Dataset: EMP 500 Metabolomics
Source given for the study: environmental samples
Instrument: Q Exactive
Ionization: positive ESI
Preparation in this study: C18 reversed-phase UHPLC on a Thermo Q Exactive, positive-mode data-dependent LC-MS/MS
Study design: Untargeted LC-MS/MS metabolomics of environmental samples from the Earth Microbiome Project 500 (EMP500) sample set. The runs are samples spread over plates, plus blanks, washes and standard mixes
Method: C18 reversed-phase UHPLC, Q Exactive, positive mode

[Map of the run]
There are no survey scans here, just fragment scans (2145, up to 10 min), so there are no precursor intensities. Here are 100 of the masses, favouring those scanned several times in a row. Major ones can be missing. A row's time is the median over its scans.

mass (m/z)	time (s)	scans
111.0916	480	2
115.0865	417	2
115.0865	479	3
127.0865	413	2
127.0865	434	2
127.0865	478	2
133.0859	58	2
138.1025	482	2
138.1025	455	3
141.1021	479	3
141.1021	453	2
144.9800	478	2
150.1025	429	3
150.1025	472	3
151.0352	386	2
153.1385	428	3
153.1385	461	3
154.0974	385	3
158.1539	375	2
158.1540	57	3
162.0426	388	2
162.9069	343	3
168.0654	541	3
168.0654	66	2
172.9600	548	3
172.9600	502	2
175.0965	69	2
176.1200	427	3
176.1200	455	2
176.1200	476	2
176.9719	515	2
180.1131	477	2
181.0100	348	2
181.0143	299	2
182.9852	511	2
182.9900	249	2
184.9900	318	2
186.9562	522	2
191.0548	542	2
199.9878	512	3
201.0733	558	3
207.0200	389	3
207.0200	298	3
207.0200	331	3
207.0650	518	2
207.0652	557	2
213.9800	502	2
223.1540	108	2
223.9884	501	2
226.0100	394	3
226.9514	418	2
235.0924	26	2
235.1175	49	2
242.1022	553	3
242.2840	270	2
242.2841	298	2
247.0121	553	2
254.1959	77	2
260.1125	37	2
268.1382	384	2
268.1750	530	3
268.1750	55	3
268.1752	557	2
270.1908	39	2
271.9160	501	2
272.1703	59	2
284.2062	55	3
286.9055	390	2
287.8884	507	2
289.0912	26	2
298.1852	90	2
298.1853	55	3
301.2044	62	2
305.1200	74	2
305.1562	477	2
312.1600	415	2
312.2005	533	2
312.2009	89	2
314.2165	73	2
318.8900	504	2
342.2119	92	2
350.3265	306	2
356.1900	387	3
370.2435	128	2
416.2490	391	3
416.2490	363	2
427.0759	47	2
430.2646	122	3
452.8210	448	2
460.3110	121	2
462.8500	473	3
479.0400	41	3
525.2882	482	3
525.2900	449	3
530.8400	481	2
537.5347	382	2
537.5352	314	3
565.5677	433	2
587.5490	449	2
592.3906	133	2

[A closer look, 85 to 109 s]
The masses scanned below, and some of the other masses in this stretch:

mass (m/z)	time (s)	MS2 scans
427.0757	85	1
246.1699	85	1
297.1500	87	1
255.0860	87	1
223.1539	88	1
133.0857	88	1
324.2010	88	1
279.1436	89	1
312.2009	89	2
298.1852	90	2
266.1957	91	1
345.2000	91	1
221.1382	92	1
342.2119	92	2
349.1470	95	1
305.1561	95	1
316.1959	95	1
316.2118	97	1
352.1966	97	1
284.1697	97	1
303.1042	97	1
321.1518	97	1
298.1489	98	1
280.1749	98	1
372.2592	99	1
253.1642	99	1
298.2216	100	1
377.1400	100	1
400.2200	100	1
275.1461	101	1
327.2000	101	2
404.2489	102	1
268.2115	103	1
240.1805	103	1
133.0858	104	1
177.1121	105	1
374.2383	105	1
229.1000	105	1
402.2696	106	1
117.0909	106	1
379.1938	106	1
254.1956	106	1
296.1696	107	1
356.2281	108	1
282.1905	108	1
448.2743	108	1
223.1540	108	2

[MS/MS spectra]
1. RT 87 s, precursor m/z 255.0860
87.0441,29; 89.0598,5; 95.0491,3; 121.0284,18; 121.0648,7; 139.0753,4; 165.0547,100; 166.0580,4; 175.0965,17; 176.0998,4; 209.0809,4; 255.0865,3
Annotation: C12H15O6+; most likely C12H14O6 as [M+H]+. No structure assigned.
Peak assignments:
- 87.0441 C4H7O2+
- 89.0598 C4H9O2+
- 121.0284 C7H5O2+
- 121.0648 C8H9O+
- 139.0753 C8H11O2+
- 165.0547 C9H9O3+
- 209.0809 C11H13O4+
- 255.0865 precursor

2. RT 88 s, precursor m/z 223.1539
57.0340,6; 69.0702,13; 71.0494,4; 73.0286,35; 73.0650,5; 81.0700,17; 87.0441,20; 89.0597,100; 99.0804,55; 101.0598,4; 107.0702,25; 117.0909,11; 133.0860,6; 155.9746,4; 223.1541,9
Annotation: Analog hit: 2,2'-(Oxydimethanediyl)bis(2-ethylpropane-1,3-diol) | CCC(CO)(CO)COCC(CC)(CO)CO | [M+H]+ | delta -28.0313 | -C2H4. So [M+H]+ of C10H22O5. The formula is firmer than the structure.
Peak assignments:
- 57.0340 C3H5O+
- 69.0702 C5H9+
- 71.0494 C4H7O+
- 73.0650 C4H9O+
- 81.0700 C6H9+
- 87.0441 C4H7O2+
- 89.0597 C4H9O2+
- 99.0804 C6H11O+
- 101.0598 C5H9O2+
- 107.0702 C4H11O3+
- 117.0909 C6H13O2+
- 223.1541 precursor

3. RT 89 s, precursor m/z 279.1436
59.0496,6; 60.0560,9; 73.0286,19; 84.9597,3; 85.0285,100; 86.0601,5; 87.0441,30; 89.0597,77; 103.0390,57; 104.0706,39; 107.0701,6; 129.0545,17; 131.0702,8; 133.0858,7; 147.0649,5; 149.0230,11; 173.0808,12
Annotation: C12H23O7+; most likely C12H22O7 as [M+H]+. No structure assigned.
Candidates for C12H22O7 [M+H]+, with the chance of each:
- OCCOCCOC=COC=COCCOCCO, p=0.11
- not listed, p=0.89
Peak assignments:
- 59.0496 C3H7O+
- 73.0286 C3H5O2+
- 85.0285 C4H5O2+
- 87.0441 C4H7O2+
- 89.0597 C4H9O2+
- 103.0390 C4H7O3+
- 107.0701 C4H11O3+
- 129.0545 C6H9O3+
- 131.0702 C6H11O3+
- 147.0649 C6H11O4+
- 149.0230 C8H5O3+
- 173.0808 C8H13O4+

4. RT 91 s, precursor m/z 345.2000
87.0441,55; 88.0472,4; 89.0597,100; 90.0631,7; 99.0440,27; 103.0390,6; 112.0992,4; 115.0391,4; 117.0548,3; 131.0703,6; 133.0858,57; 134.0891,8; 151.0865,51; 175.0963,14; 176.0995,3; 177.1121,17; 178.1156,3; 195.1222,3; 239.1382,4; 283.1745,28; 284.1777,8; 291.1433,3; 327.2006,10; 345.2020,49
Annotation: Small ions: 151.0865 C8H11N2O+, 131.0703 C6H11O3+, 103.0390 C4H7O3+, 99.0440 C5H7O2+, 89.0597 C4H9O2+, 87.0441 C4H7O2+. Often a marker: 89.0597 (polyethylene glycol unit); isomers are possible.

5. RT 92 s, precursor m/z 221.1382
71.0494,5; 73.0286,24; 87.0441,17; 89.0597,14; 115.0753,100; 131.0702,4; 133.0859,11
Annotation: C10H21O5+; most likely C10H20O5 as [M+H]+. No structure assigned.
Candidates for C10H20O5 [M+H]+, with the chance of each:
- 4-[2-[2-(2-hydroxyethoxy)ethoxy]ethoxy]butan-2-one, CC(=O)CCOCCOCCOCCO, p=0.46
- 2-[2-[2-(2-ethenoxyethoxy)ethoxy]ethoxy]ethanol, C=COCCOCCOCCOCCO, p=0.09
- not listed, p=0.45
Peak assignments:
- 71.0494 C4H7O+
- 73.0286 C3H5O2+
- 87.0441 C4H7O2+
- 89.0597 C4H9O2+
- 115.0753 C6H11O2+

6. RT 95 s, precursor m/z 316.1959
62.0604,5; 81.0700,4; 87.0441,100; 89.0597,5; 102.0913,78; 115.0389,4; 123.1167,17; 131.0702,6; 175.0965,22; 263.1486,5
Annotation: Best ion formula, uncertain: C12H30NO8+. This ion alone may not settle the call.
Peak assignments:
- 62.0604 C2H8NO+
- 81.0700 C6H9+
- 87.0441 C4H7O2+
- 89.0597 C4H9O2+
- 102.0913 C5H12NO+
- 123.1167 C9H15+
- 131.0702 C6H11O3+
- 263.1486 C12H23O6+

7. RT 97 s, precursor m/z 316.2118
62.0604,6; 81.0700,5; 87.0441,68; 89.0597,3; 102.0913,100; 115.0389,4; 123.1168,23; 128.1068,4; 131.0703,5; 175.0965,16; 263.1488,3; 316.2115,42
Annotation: C16H30NO5+; most likely C16H29NO5 as [M+H]+. No structure assigned.
Candidates for C16H29NO5 [M+H]+, with the chance of each:
- COC(=O)CCC(=O)OCCN1C(C)(C)CC(O)CC1(C)C, p=0.20
- CC1(C)CC(OC(=O)CCCC(=O)O)CC(C)(C)N1CCO (in silico), p=0.10
- not listed, p=0.70
Peak assignments:
- 62.0604 C2H8NO+
- 81.0700 C6H9+
- 87.0441 C4H7O2+
- 102.0913 C5H12NO+
- 123.1168 C9H15+
- 131.0703 C6H11O3+
- 175.0965 C8H15O4+
- 316.2115 precursor

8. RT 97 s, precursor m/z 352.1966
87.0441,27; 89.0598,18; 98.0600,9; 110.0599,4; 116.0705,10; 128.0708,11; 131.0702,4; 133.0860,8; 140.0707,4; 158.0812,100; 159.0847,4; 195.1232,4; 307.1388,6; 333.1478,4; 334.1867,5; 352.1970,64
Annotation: Ion formula C15H30NO8+; adduct and structure open.
Peak assignments:
- 87.0441 C4H7O2+
- 89.0598 C4H9O2+
- 98.0600 C5H8NO+
- 116.0705 C5H10NO2+
- 128.0708 C6H10NO2+
- 158.0812 C7H12NO3+
- 195.1232 C8H19O5+
- 307.1388 C13H23O8+
- 334.1867 C15H28NO7+
- 352.1970 precursor

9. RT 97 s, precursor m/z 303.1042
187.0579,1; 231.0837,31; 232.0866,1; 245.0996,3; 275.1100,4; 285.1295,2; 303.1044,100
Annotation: C11H20NaO8+; most likely C11H20O8 as [M+Na]+. No structure assigned. This scan alone may not settle the call.
Peak assignments:
- 231.0837 C8H16NaO6+
- 245.0996 C9H18NaO6+
- 275.1100 C10H20NaO7+
- 303.1044 precursor

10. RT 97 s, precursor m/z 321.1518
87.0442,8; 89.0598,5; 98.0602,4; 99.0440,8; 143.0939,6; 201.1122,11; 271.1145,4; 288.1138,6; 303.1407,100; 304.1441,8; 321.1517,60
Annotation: Best ion formula, uncertain: C12H26NaO8+.
Peak assignments:
- 87.0442 C4H7O2+
- 89.0598 C4H9O2+
- 99.0440 C5H7O2+
- 201.1122 C10H17O4+
- 303.1407 C12H24NaO7+
- 321.1517 precursor

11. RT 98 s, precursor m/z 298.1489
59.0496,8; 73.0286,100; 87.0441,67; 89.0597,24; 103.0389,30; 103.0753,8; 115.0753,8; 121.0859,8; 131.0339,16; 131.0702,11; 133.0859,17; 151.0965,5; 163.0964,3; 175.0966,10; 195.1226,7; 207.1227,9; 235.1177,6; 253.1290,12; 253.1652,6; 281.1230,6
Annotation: Comes out with scan 9, and the two masses fit one molecule, C11H20O8, as [M+Na]+ there and [M+NH4]+ here. The ion is then C11H24NO8+.
Candidates for C11H20O8 [M+NH4]+, with the chance of each:
- O=COCCOCCOCCOCCOCC(=O)O (in silico), p=0.10
- not listed, p=0.90
Peak assignments:
- 59.0496 C3H7O+
- 73.0286 C3H5O2+
- 87.0441 C4H7O2+
- 89.0597 C4H9O2+
- 103.0389 C4H7O3+
- 103.0753 C5H11O2+
- 115.0753 C6H11O2+
- 121.0859 C5H13O3+
- 131.0339 C5H7O4+
- 131.0702 C6H11O3+
- 151.0965 C6H15O4+
- 175.0966 C8H15O4+
- 195.1226 C8H19O5+
- 207.1227 C9H19O5+
- 235.1177 C10H19O6+
- 253.1290 C10H21O7+
- 281.1230 C11H21O8+

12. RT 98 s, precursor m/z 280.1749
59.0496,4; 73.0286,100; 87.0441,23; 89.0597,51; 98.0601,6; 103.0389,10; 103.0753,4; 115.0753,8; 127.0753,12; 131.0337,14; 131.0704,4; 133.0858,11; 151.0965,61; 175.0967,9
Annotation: Best ion formula, uncertain: C12H26NO6+.
Peak assignments:
- 73.0286 C3H5O2+
- 87.0441 C4H7O2+
- 89.0597 C4H9O2+
- 103.0389 C4H7O3+
- 103.0753 C5H11O2+
- 115.0753 C6H11O2+
- 127.0753 C7H11O2+
- 131.0337 C5H7O4+
- 151.0965 C6H15O4+
- 175.0967 C8H15O4+

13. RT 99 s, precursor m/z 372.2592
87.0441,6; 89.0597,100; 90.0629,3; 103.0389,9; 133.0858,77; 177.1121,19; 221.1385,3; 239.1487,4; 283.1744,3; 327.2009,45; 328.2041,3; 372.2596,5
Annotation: C16H38NO8+; most likely C16H34O8 as [M+NH4]+. No structure assigned. Class: Organooxygen compounds.
Peak assignments:
- 87.0441 C4H7O2+
- 89.0597 C4H9O2+
- 103.0389 C4H7O3+
- 177.1121 C8H17O4+
- 327.2009 C14H31O8+
- 372.2596 precursor

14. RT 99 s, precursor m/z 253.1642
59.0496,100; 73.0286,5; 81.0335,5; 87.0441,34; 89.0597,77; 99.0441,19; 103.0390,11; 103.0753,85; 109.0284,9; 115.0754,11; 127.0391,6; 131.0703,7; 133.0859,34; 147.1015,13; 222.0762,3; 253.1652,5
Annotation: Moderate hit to 2,5,8,11,14-Pentaoxahexadecan-16-ol, COCCOCCOCCOCCOCCO; C11H24O6 as [M+H]+. The formula is firmer than the structure.
Peak assignments:
- 59.0496 C3H7O+
- 87.0441 C4H7O2+
- 89.0597 C4H9O2+
- 103.0753 C5H11O2+
- 147.1015 C7H15O3+
- 253.1652 precursor

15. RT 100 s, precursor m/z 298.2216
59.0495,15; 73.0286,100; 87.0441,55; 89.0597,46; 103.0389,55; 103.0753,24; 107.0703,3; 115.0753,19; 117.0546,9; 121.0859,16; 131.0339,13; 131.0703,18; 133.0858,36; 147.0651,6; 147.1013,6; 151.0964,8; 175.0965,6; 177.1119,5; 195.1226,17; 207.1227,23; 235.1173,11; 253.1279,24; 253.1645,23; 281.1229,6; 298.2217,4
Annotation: C13H32NO6+; most likely C13H28O6 as [M+NH4]+. No structure assigned. This scan alone may not settle the call.
Peak assignments:
- 59.0495 C3H7O+
- 73.0286 C3H5O2+
- 87.0441 C4H7O2+
- 89.0597 C4H9O2+
- 103.0389 C4H7O3+
- 103.0753 C5H11O2+
- 115.0753 C6H11O2+
- 117.0546 C5H9O3+
- 121.0859 C5H13O3+
- 131.0339 C5H7O4+
- 131.0703 C6H11O3+
- 147.0651 C6H11O4+
- 147.1013 C7H15O3+
- 151.0964 C6H15O4+
- 195.1226 C8H19O5+
- 253.1645 C11H25O6+
- 298.2217 precursor

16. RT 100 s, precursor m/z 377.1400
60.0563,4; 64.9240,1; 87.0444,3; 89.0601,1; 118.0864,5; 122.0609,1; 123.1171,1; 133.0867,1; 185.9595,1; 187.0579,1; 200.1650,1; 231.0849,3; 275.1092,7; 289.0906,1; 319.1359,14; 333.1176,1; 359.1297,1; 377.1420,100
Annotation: Mass differences fit H2O to 359.1297. Small ions: 123.1171 C9H15+, 118.0864 C5H12NO2+, 89.0601 C4H9O2+, 87.0444 C4H7O2+.

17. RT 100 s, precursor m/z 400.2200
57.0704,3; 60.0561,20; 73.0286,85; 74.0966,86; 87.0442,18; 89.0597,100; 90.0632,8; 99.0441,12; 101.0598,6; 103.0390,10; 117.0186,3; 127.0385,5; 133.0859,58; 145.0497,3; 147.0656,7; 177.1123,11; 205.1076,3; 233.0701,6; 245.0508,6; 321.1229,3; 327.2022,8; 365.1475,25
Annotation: C17H30N5O6+; most likely C17H29N5O6 as [M+H]+. No structure assigned. Class: Carboxylic acids and derivatives. This scan alone may not settle the call.
Candidates for C17H29N5O6 [M+H]+, with the chance of each:
- CCCC=CC(=O)NC(CCCNC(=N)N)C(=O)NC(CCC(=O)O)C(=O)O (in silico), p=0.16
- not listed, p=0.84
Peak assignments:
- 73.0286 C3H5O2+
- 74.0966 C4H12N+
- 87.0442 C4H7O2+
- 89.0597 C4H9O2+
- 99.0441 C5H7O2+
- 101.0598 C5H9O2+
- 103.0390 C4H7O3+
- 127.0385 C6H7O3+
- 177.1123 C8H17O4+
- 245.0508 C7H9N4O6+
- 327.2022 C15H27N4O4+

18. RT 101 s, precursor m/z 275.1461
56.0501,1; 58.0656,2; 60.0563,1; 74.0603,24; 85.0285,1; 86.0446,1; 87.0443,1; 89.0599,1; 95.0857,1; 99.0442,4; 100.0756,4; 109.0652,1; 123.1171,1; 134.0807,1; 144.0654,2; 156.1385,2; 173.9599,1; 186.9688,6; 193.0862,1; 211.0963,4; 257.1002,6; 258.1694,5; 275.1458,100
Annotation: Elutes with scan 14, and together they fit one molecule, C11H24O6, as [M+H]+ there and [M+Na]+ here. So this ion is probably C11H24NaO6+.

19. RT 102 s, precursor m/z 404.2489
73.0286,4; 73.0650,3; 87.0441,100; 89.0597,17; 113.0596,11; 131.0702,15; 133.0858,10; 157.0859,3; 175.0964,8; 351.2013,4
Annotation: Ion formula C16H38NO10+; adduct and structure open. This ion alone may not settle the call.
Peak assignments:
- 73.0286 C3H5O2+
- 87.0441 C4H7O2+
- 89.0597 C4H9O2+
- 113.0596 C6H9O2+
- 131.0702 C6H11O3+
- 175.0964 C8H15O4+

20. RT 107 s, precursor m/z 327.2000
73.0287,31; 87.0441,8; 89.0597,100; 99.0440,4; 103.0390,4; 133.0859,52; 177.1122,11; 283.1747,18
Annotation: [M+H]+ of C14H30O8, probably heptaethylene glycol, OCCOCCOCCOCCOCCOCCOCCO.
Candidates for C14H30O8 [M+H]+, with the chance of each:
- heptaethylene glycol, OCCOCCOCCOCCOCCOCCOCCO, p=0.73
- not listed, p=0.27
Peak assignments:
- 73.0287 C3H5O2+
- 87.0441 C4H7O2+
- 89.0597 C4H9O2+ from *CCOCCO
- 99.0440 C5H7O2+
- 103.0390 C4H7O3+
- 177.1122 C8H17O4+ from *CCOCCOCCOCCO
- 283.1747 C12H27O7+

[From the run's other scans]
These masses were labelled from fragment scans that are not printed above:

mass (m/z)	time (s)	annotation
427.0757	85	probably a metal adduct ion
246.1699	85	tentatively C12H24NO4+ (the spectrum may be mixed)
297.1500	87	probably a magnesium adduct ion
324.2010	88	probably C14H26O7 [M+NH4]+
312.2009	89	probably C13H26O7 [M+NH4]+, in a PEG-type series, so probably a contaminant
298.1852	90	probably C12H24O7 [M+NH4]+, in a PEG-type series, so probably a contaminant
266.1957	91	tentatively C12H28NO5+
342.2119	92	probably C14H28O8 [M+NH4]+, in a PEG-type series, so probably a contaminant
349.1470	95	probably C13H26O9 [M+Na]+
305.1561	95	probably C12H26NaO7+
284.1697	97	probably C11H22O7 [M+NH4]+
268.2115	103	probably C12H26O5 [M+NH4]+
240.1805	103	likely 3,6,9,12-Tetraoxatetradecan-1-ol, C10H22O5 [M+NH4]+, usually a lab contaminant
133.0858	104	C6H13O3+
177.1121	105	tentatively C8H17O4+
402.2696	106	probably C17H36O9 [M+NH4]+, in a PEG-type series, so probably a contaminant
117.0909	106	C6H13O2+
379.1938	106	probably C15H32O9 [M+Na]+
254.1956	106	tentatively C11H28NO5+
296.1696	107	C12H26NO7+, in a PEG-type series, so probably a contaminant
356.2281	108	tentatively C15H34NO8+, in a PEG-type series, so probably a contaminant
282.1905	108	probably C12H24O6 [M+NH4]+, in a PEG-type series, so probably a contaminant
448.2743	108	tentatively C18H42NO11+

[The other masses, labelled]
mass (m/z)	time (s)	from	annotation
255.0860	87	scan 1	probably C12H14O6 [M+H]+
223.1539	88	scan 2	probably C10H22O5 [M+H]+
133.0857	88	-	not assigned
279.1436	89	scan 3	probably C12H22O7 [M+H]+
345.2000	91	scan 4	not assigned
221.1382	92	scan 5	probably C10H20O5 [M+H]+
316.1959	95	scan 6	tentatively C12H30NO8+
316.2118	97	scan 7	probably C16H29NO5 [M+H]+
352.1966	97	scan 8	C15H30NO8+
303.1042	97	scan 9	probably C11H20O8 [M+Na]+
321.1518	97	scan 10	tentatively C12H26NaO8+
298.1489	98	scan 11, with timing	probably [M+NH4]+ of the molecule that gives 303.1042 (C11H20O8)
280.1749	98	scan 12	tentatively C12H26NO6+
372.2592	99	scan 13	probably C16H34O8 [M+NH4]+, in a PEG-type series, so probably a contaminant
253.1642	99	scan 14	tentatively 2,5,8,11,14-Pentaoxahexadecan-16-ol or an isomer, C11H24O6 [M+H]+, usually a lab contaminant
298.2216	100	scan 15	probably C13H28O6 [M+NH4]+
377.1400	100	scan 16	not assigned
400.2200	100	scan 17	probably C17H29N5O6 [M+H]+
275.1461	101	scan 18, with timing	probably [M+Na]+ of the molecule that gives 253.1642 (tentatively 2,5,8,11,14-Pentaoxahexadecan-16-ol or an isomer), usually a lab contaminant
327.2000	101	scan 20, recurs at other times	likely heptaethylene glycol, C14H30O8 [M+H]+, usually a lab contaminant (perhaps background, or a peak's tail)
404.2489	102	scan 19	probably C16H38NO10+
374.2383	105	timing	probably [M+NH4]+ of the molecule that gives 379.1938 (C15H32O9)
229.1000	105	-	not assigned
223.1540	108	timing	probably [M+H]+ of the molecule that gives 240.1805 (likely 3,6,9,12-Tetraoxatetradecan-1-ol), usually a lab contaminant

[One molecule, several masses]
- At 97 s, 2 masses probably come from one molecule, C11H20O8: 303.1042 [M+Na]+ and 298.1489 [M+NH4]+.
- At 99 s, 2 masses probably come from one molecule, tentatively 2,5,8,11,14-Pentaoxahexadecan-16-ol or an isomer (C11H24O6), usually a lab contaminant: 253.1642 [M+H]+ and 275.1461 [M+Na]+.
- At 103 s, 2 masses probably come from one molecule, likely 3,6,9,12-Tetraoxatetradecan-1-ol (C10H22O5), usually a lab contaminant: 240.1805 [M+NH4]+ and 223.1540 [M+H]+.
- At 106 s, 2 masses probably come from one molecule, C15H32O9: 379.1938 [M+Na]+ and 374.2383 [M+NH4]+.